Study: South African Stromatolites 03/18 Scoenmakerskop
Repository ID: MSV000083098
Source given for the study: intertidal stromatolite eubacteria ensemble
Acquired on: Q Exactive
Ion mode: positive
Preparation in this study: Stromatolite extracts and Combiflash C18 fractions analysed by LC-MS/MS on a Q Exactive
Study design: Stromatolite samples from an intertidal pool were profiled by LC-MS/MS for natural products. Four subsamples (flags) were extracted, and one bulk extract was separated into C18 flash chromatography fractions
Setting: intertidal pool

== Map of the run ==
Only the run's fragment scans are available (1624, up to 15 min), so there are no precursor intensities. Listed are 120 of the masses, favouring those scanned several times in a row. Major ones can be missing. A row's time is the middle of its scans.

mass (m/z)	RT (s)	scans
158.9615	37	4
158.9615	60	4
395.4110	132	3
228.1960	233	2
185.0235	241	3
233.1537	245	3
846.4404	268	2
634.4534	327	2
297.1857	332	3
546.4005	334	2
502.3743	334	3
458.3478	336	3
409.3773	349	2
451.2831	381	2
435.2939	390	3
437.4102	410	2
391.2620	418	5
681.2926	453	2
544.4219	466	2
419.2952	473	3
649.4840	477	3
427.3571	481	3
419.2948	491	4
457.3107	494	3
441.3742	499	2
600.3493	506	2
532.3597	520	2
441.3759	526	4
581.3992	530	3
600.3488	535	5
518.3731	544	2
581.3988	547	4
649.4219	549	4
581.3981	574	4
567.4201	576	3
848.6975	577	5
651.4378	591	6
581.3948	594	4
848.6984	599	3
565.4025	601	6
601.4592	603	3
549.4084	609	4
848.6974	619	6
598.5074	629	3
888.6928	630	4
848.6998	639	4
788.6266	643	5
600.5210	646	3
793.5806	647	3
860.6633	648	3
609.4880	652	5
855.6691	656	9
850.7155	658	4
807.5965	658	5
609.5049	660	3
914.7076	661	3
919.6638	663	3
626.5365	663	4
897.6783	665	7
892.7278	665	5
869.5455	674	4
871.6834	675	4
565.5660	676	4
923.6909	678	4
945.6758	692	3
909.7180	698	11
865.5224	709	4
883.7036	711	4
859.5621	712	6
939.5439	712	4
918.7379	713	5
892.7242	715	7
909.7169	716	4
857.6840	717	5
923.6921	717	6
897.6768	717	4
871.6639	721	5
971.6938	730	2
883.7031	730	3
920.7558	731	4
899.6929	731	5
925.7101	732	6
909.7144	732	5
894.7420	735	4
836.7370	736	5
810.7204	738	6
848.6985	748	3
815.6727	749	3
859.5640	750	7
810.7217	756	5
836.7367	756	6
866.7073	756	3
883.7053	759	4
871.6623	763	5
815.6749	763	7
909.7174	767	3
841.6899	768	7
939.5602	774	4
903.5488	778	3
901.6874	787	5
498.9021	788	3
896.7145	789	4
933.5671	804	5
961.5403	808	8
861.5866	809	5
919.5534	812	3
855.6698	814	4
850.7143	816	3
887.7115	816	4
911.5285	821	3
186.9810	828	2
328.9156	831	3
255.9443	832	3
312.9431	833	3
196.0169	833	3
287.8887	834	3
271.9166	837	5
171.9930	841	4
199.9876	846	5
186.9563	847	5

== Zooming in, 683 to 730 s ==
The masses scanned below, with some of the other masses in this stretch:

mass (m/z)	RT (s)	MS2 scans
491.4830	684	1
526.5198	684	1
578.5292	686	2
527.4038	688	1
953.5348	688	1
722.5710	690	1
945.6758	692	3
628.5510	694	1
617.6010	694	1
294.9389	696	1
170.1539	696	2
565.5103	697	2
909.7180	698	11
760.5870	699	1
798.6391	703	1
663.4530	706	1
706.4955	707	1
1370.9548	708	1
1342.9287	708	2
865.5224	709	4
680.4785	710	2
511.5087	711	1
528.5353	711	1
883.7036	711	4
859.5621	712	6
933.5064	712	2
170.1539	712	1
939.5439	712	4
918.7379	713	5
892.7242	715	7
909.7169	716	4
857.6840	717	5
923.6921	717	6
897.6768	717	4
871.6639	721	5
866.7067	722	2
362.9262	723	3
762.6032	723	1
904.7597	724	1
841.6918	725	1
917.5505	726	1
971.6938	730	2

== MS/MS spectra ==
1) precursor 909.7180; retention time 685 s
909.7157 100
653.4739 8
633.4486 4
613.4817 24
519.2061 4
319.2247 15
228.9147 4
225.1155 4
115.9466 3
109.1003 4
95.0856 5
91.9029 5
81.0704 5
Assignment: C55H98NaO8+; most likely C55H98O8 as [M+Na]+. No structure assigned.
Peaks:
81.0704 C6H9+
95.0856 C7H11+
109.1003 C8H13+
319.2247 C18H32NaO3+
653.4739 C39H66NaO6+
909.7157 C55H98NaO8+ precursor

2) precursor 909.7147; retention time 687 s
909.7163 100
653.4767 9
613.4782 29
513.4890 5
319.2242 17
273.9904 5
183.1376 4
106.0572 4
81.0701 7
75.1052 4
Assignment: Ion formula probably C55H98NaO8+.

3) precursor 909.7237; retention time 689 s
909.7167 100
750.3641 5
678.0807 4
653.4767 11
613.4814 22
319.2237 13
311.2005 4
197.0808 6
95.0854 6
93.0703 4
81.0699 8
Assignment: Low-mass fragments fit 95.0854 C7H11+, 93.0703 C7H9+, 81.0699 C6H9+. No confident formula. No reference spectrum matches.

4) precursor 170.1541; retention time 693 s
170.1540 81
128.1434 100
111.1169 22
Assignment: C10H20NO+; most likely C10H19NO as [M+H]+. No structure assigned.
Peaks:
111.1169 C8H15+
128.1434 C8H18N+
170.1540 C10H20NO+ precursor

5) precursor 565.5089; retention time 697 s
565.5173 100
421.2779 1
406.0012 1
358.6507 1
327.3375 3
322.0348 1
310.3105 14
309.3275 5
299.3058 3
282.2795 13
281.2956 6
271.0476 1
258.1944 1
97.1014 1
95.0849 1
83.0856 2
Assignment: Tentative formulas, best first: C38H65N2O+ 0.78. The first would be C38H64N2O as [M+H]+. Under C38H65N2O+: fragment formulas: 327.3375 C20H43N2O+, 310.3105 C20H40NO+, 309.3275 C20H41N2+, 299.3058 C18H39N2O+, 282.2795 C18H36NO+, 281.2956 C18H37N2+, 97.1014 C7H13+, 95.0849 C7H11+, 83.0856 C6H11+. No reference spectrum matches.

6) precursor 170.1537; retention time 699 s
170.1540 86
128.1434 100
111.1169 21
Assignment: C10H20NO+; most likely C10H19NO as [M+H]+. No structure assigned.
Peaks:
111.1169 C8H15+
128.1434 C8H18N+
170.1540 C10H20NO+ precursor

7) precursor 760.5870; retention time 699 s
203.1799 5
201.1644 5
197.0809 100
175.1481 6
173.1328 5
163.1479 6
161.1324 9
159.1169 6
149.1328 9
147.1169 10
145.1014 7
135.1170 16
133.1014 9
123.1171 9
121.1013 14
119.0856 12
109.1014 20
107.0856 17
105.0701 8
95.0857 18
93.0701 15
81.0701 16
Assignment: Low-mass fragments fit 173.1328 C13H17+, 163.1479 C12H19+, 161.1324 C12H17+, 159.1169 C12H15+, 149.1328 C11H17+, 147.1169 C11H15+, 145.1014 C11H13+, 135.1170 C10H15+, 133.1014 C10H13+, 123.1171 C9H15+, 121.1013 C9H13+, 119.0856 C9H11+, 109.1014 C8H13+, 107.0856 C8H11+, 105.0701 C8H9+, 95.0857 C7H11+, 93.0701 C7H9+, 81.0701 C6H9+. No confident formula. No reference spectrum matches.

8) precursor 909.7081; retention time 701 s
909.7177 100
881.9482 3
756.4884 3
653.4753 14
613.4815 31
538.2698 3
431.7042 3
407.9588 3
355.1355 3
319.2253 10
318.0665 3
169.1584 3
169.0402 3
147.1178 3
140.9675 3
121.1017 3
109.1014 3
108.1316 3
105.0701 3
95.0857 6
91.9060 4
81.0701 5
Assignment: Low-mass fragments fit 121.1017 C9H13+, 109.1014 C8H13+, 105.0701 C8H9+, 95.0857 C7H11+, 81.0701 C6H9+. No confident formula. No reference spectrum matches.

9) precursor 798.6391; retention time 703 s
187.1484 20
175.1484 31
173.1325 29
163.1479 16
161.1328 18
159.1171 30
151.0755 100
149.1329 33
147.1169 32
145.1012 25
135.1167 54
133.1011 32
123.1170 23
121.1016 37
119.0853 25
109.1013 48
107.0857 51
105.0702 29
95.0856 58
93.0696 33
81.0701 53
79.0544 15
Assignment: Low-mass fragments fit 173.1325 C13H17+, 163.1479 C12H19+, 161.1328 C12H17+, 159.1171 C12H15+, 149.1329 C11H17+, 147.1169 C11H15+, 145.1012 C11H13+, 135.1167 C10H15+, 133.1011 C10H13+, 123.1170 C9H15+, 121.1016 C9H13+, 119.0853 C9H11+, 109.1013 C8H13+, 107.0857 C8H11+, 105.0702 C8H9+, 95.0856 C7H11+, 93.0696 C7H9+, 81.0701 C6H9+, 79.0544 C6H7+. No confident formula. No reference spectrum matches.

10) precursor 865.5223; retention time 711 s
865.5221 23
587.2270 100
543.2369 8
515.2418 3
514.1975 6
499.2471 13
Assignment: Ion formula probably C53H70N4NaO5+. Another ion of the same compound would help confirm this.
Peaks:
543.2369 C32H32N4NaO3+
587.2270 C33H32N4NaO5+
865.5221 C53H70N4NaO5+ precursor

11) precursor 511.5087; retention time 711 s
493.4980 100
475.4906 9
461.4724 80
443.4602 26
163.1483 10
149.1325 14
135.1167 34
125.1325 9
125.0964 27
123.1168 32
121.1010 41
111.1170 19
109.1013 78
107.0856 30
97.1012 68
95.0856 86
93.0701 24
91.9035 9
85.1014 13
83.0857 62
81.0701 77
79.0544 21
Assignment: C33H67O3+; most likely C33H66O3 as [M+H]+. No structure assigned. Class: Fatty Acyls.
Peaks:
79.0544 C6H7+
81.0701 C6H9+
83.0857 C6H11+
85.1014 C6H13+
93.0701 C7H9+
95.0856 C7H11+
97.1012 C7H13+
107.0856 C8H11+
109.1013 C8H13+
111.1170 C8H15+
121.1010 C9H13+
123.1168 C9H15+
125.0964 C8H13O+
125.1325 C9H17+
135.1167 C10H15+
149.1325 C11H17+
163.1483 C12H19+
443.4602 C32H59+
461.4724 C32H61O+
493.4980 C33H65O2+

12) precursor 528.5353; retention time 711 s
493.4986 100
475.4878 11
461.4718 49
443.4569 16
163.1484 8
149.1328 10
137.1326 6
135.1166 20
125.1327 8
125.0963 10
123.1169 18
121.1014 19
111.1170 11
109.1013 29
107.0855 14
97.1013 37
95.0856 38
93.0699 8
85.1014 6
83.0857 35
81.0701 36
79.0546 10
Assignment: Comes out with scan 11, and together they fit one molecule, C33H66O3, as [M+H]+ there and [M+NH4]+ here. The ion is then C33H70NO3+.
Peaks:
79.0546 C6H7+
81.0701 C6H9+
83.0857 C6H11+
85.1014 C6H13+
93.0699 C7H9+
95.0856 C7H11+
97.1013 C7H13+
107.0855 C8H11+
109.1013 C8H13+
111.1170 C8H15+
121.1014 C9H13+
123.1169 C9H15+
125.0963 C8H13O+
125.1327 C9H17+
135.1166 C10H15+
137.1326 C10H17+
149.1328 C11H17+
163.1484 C12H19+
461.4718 C32H61O+
475.4878 C33H63O+
493.4986 C33H65O2+

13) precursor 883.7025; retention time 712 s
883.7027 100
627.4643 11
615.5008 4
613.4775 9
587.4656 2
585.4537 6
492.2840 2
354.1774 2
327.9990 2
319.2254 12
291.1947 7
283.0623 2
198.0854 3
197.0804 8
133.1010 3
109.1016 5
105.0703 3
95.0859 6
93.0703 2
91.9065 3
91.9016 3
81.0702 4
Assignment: Low-mass fragments fit 133.1010 C10H13+, 109.1016 C8H13+, 105.0703 C8H9+, 95.0859 C7H11+, 93.0703 C7H9+, 81.0702 C6H9+. No confident formula. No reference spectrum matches.

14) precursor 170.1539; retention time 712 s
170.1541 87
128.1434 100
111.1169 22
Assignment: C10H20NO+; most likely C10H19NO as [M+H]+. No structure assigned.
Peaks:
111.1169 C8H15+
128.1434 C8H18N+
170.1541 C10H20NO+ precursor

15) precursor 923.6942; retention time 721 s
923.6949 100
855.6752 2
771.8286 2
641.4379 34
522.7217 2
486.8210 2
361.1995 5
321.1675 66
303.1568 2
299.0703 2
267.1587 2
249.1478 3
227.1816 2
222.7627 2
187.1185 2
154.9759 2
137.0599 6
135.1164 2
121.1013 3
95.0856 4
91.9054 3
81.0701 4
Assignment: Low-mass fragments fit 95.0856 C7H11+, 81.0701 C6H9+. No confident formula. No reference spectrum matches.

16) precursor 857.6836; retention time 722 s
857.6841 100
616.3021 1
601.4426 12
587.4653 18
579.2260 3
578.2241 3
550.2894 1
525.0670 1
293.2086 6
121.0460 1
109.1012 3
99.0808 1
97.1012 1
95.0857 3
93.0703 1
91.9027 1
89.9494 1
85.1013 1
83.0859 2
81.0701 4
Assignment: Ion formula probably C51H94NaO8+.
Peaks:
81.0701 C6H9+
83.0859 C6H11+
85.1013 C6H13+
93.0703 C7H9+
95.0857 C7H11+
97.1012 C7H13+
99.0808 C6H11O+
109.1012 C8H13+
293.2086 C16H30NaO3+
587.4653 C35H64NaO5+
601.4426 C35H62NaO6+
857.6841 C51H94NaO8+ precursor

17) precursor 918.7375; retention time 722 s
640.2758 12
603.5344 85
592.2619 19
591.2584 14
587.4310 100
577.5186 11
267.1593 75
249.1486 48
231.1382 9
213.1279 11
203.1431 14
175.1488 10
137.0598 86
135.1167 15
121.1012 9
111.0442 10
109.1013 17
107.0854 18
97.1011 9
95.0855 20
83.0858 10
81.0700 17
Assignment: Low-mass fragments fit 135.1167 C10H15+, 121.1012 C9H13+, 111.0442 C6H7O2+, 109.1013 C8H13+, 107.0854 C8H11+, 97.1011 C7H13+, 95.0855 C7H11+, 83.0858 C6H11+, 81.0700 C6H9+. No confident formula. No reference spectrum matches.

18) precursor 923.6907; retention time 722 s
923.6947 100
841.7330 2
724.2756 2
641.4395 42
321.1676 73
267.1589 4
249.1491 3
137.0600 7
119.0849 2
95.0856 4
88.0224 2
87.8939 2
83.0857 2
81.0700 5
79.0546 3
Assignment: Low-mass fragments fit 137.0600 C8H9O2+, 95.0856 C7H11+, 81.0700 C6H9+. No confident formula. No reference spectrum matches.

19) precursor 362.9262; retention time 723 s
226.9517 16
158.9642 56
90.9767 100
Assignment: Reads as salt cluster ion.

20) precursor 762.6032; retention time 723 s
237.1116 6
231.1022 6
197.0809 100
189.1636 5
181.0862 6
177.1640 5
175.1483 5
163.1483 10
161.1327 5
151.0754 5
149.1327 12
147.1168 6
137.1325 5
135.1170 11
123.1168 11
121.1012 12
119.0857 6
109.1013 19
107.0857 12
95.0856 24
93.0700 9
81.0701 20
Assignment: C49H80NO5+; most likely C49H76O5 as [M+NH4]+. No structure assigned.
Peaks:
81.0701 C6H9+
93.0700 C7H9+
95.0856 C7H11+
107.0857 C8H11+
109.1013 C8H13+
119.0857 C9H11+
121.1012 C9H13+
123.1168 C9H15+
135.1170 C10H15+
137.1325 C10H17+
147.1168 C11H15+
149.1327 C11H17+
151.0754 C9H11O2+
161.1327 C12H17+
163.1483 C12H19+
175.1483 C13H19+
177.1640 C13H21+
181.0862 C10H13O3+
189.1636 C14H21+
197.0809 C10H13O4+
231.1022 C14H15O3+
237.1116 C13H17O4+

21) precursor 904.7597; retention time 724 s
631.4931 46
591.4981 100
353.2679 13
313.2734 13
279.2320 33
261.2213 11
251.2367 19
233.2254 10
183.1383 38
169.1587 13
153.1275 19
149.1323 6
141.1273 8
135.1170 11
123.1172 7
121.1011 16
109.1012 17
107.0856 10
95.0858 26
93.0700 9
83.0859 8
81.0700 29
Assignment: Ion formula probably C55H102NO8+.
Peaks:
81.0700 C6H9+
83.0859 C6H11+
93.0700 C7H9+
95.0858 C7H11+
107.0856 C8H11+
109.1012 C8H13+
121.1011 C9H13+
123.1172 C9H15+
135.1170 C10H15+
141.1273 C9H17O+
149.1323 C11H17+
153.1275 C10H17O+
169.1587 C11H21O+
183.1383 C11H19O2+
251.2367 C17H31O+
261.2213 C18H29O+
279.2320 C18H31O2+
313.2734 C19H37O3+
353.2679 C21H37O4+
591.4981 C37H67O5+
631.4931 C39H67O6+

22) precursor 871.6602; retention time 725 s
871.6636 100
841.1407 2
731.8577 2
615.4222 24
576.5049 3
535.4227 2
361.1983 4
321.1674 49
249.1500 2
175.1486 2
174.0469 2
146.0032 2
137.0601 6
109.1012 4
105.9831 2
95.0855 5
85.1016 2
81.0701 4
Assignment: C51H92NaO9+; most likely C51H92O9 as [M+Na]+. No structure assigned.
Peaks:
81.0701 C6H9+
85.1016 C6H13+
95.0855 C7H11+
109.1012 C8H13+
137.0601 C8H9O2+
175.1486 C13H19+
321.1674 C16H26NaO5+
361.1983 C19H30NaO5+
615.4222 C35H60NaO7+
871.6636 C51H92NaO9+ precursor

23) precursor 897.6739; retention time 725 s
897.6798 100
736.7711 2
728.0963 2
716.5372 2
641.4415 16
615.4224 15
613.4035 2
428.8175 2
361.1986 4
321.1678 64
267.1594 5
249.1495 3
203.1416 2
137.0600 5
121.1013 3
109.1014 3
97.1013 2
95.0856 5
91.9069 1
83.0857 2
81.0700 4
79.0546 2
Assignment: Low-mass fragments fit 137.0600 C8H9O2+, 95.0856 C7H11+, 81.0700 C6H9+. No confident formula. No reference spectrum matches.

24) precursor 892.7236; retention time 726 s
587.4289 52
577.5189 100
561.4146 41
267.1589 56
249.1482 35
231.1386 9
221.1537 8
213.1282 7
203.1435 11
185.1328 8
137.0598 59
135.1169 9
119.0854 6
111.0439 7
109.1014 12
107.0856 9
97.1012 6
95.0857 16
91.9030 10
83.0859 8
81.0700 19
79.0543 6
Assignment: Low-mass fragments fit 135.1169 C10H15+, 119.0854 C9H11+, 111.0439 C6H7O2+, 109.1014 C8H13+, 107.0856 C8H11+, 97.1012 C7H13+, 95.0857 C7H11+, 83.0859 C6H11+, 81.0700 C6H9+, 79.0543 C6H7+. No confident formula. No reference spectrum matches.

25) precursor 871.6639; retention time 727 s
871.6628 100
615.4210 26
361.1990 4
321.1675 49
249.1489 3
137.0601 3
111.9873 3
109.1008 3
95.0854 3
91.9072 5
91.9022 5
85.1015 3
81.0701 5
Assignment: C51H92NaO9+; most likely C51H92O9 as [M+Na]+. No structure assigned.
Peaks:
81.0701 C6H9+
85.1015 C6H13+
95.0854 C7H11+
109.1008 C8H13+
137.0601 C8H9O2+
249.1489 C15H21O3+
321.1675 C16H26NaO5+
361.1990 C19H30NaO5+
871.6628 C51H92NaO9+ precursor

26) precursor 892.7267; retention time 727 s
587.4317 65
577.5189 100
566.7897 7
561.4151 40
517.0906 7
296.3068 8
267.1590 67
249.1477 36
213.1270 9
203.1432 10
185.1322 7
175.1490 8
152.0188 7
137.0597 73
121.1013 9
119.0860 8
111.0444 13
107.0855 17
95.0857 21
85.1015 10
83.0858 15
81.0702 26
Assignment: Low-mass fragments fit 121.1013 C9H13+, 119.0860 C9H11+, 111.0444 C6H7O2+, 107.0855 C8H11+, 95.0857 C7H11+, 85.1015 C6H13+, 83.0858 C6H11+, 81.0702 C6H9+. No confident formula. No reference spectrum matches.

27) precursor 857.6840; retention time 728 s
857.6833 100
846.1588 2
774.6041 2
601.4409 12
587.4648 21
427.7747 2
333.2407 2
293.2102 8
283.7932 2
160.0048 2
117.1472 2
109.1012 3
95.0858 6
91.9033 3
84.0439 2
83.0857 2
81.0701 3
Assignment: Ion formula probably C51H94NaO8+.
Peaks:
81.0701 C6H9+
83.0857 C6H11+
95.0858 C7H11+
109.1012 C8H13+
333.2407 C19H34NaO3+
587.4648 C35H64NaO5+
857.6833 C51H94NaO8+ precursor

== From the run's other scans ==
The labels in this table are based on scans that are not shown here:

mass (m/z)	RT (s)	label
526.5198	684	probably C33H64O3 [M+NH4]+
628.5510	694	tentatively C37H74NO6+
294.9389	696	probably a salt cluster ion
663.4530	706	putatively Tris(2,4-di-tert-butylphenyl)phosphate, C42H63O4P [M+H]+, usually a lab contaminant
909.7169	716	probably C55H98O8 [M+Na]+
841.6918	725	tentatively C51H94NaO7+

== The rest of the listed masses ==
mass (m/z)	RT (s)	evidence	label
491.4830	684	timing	probably [M+H-H2O]+ of the molecule that gives 526.5198 (C33H64O3)
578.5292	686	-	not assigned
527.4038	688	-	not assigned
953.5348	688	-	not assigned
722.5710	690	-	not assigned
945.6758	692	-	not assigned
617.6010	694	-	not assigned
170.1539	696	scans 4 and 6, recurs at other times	probably C10H19NO [M+H]+ (perhaps background, or a peak's tail)
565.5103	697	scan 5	not assigned
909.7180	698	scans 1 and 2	probably C55H98O8 [M+Na]+
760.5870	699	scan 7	not assigned
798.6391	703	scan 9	not assigned
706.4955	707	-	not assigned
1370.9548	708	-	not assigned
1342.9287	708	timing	probably [2M+NH4]+ of the molecule that gives 663.4530 (putatively Tris(2,4-di-tert-butylphenyl)phosphate), usually a lab contaminant
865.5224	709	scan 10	tentatively C53H70N4NaO5+
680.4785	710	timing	probably [M+NH4]+ of the molecule that gives 663.4530 (putatively Tris(2,4-di-tert-butylphenyl)phosphate), usually a lab contaminant
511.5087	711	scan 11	probably C33H66O3 [M+H]+
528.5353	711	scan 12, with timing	probably [M+NH4]+ of the molecule that gives 511.5087 (C33H66O3)
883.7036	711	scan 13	not assigned
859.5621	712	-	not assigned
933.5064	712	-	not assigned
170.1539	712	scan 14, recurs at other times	probably C10H19NO [M+H]+ (perhaps background, or a peak's tail)
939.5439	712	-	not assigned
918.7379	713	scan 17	not assigned
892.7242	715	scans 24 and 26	not assigned
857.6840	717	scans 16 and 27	tentatively C51H94NaO8+
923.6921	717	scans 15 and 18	not assigned
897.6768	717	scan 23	not assigned
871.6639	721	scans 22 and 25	probably C51H92O9 [M+Na]+
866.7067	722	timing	probably [M+NH4]+ of the molecule that gives 871.6639 (C51H92O9)
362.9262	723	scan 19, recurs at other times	probably a salt cluster ion (perhaps background, or a peak's tail)
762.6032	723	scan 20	probably C49H76O5 [M+NH4]+
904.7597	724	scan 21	tentatively C55H102NO8+
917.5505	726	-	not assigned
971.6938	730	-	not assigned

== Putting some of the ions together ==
- At 684 s, 2 masses probably come from one molecule, C33H64O3: 526.5198 [M+NH4]+ and 491.4830 [M+H-H2O]+.
- At 706 s, 3 masses probably come from one molecule, putatively Tris(2,4-di-tert-butylphenyl)phosphate (C42H63O4P), usually a lab contaminant: 663.4530 [M+H]+, 680.4785 [M+NH4]+ and 1342.9287 [2M+NH4]+.
- At 711 s, 2 masses probably come from one molecule, C33H66O3: 511.5087 [M+H]+ and 528.5353 [M+NH4]+.
- At 721 s, 2 masses probably come from one molecule, C51H92O9: 871.6639 [M+Na]+ and 866.7067 [M+NH4]+.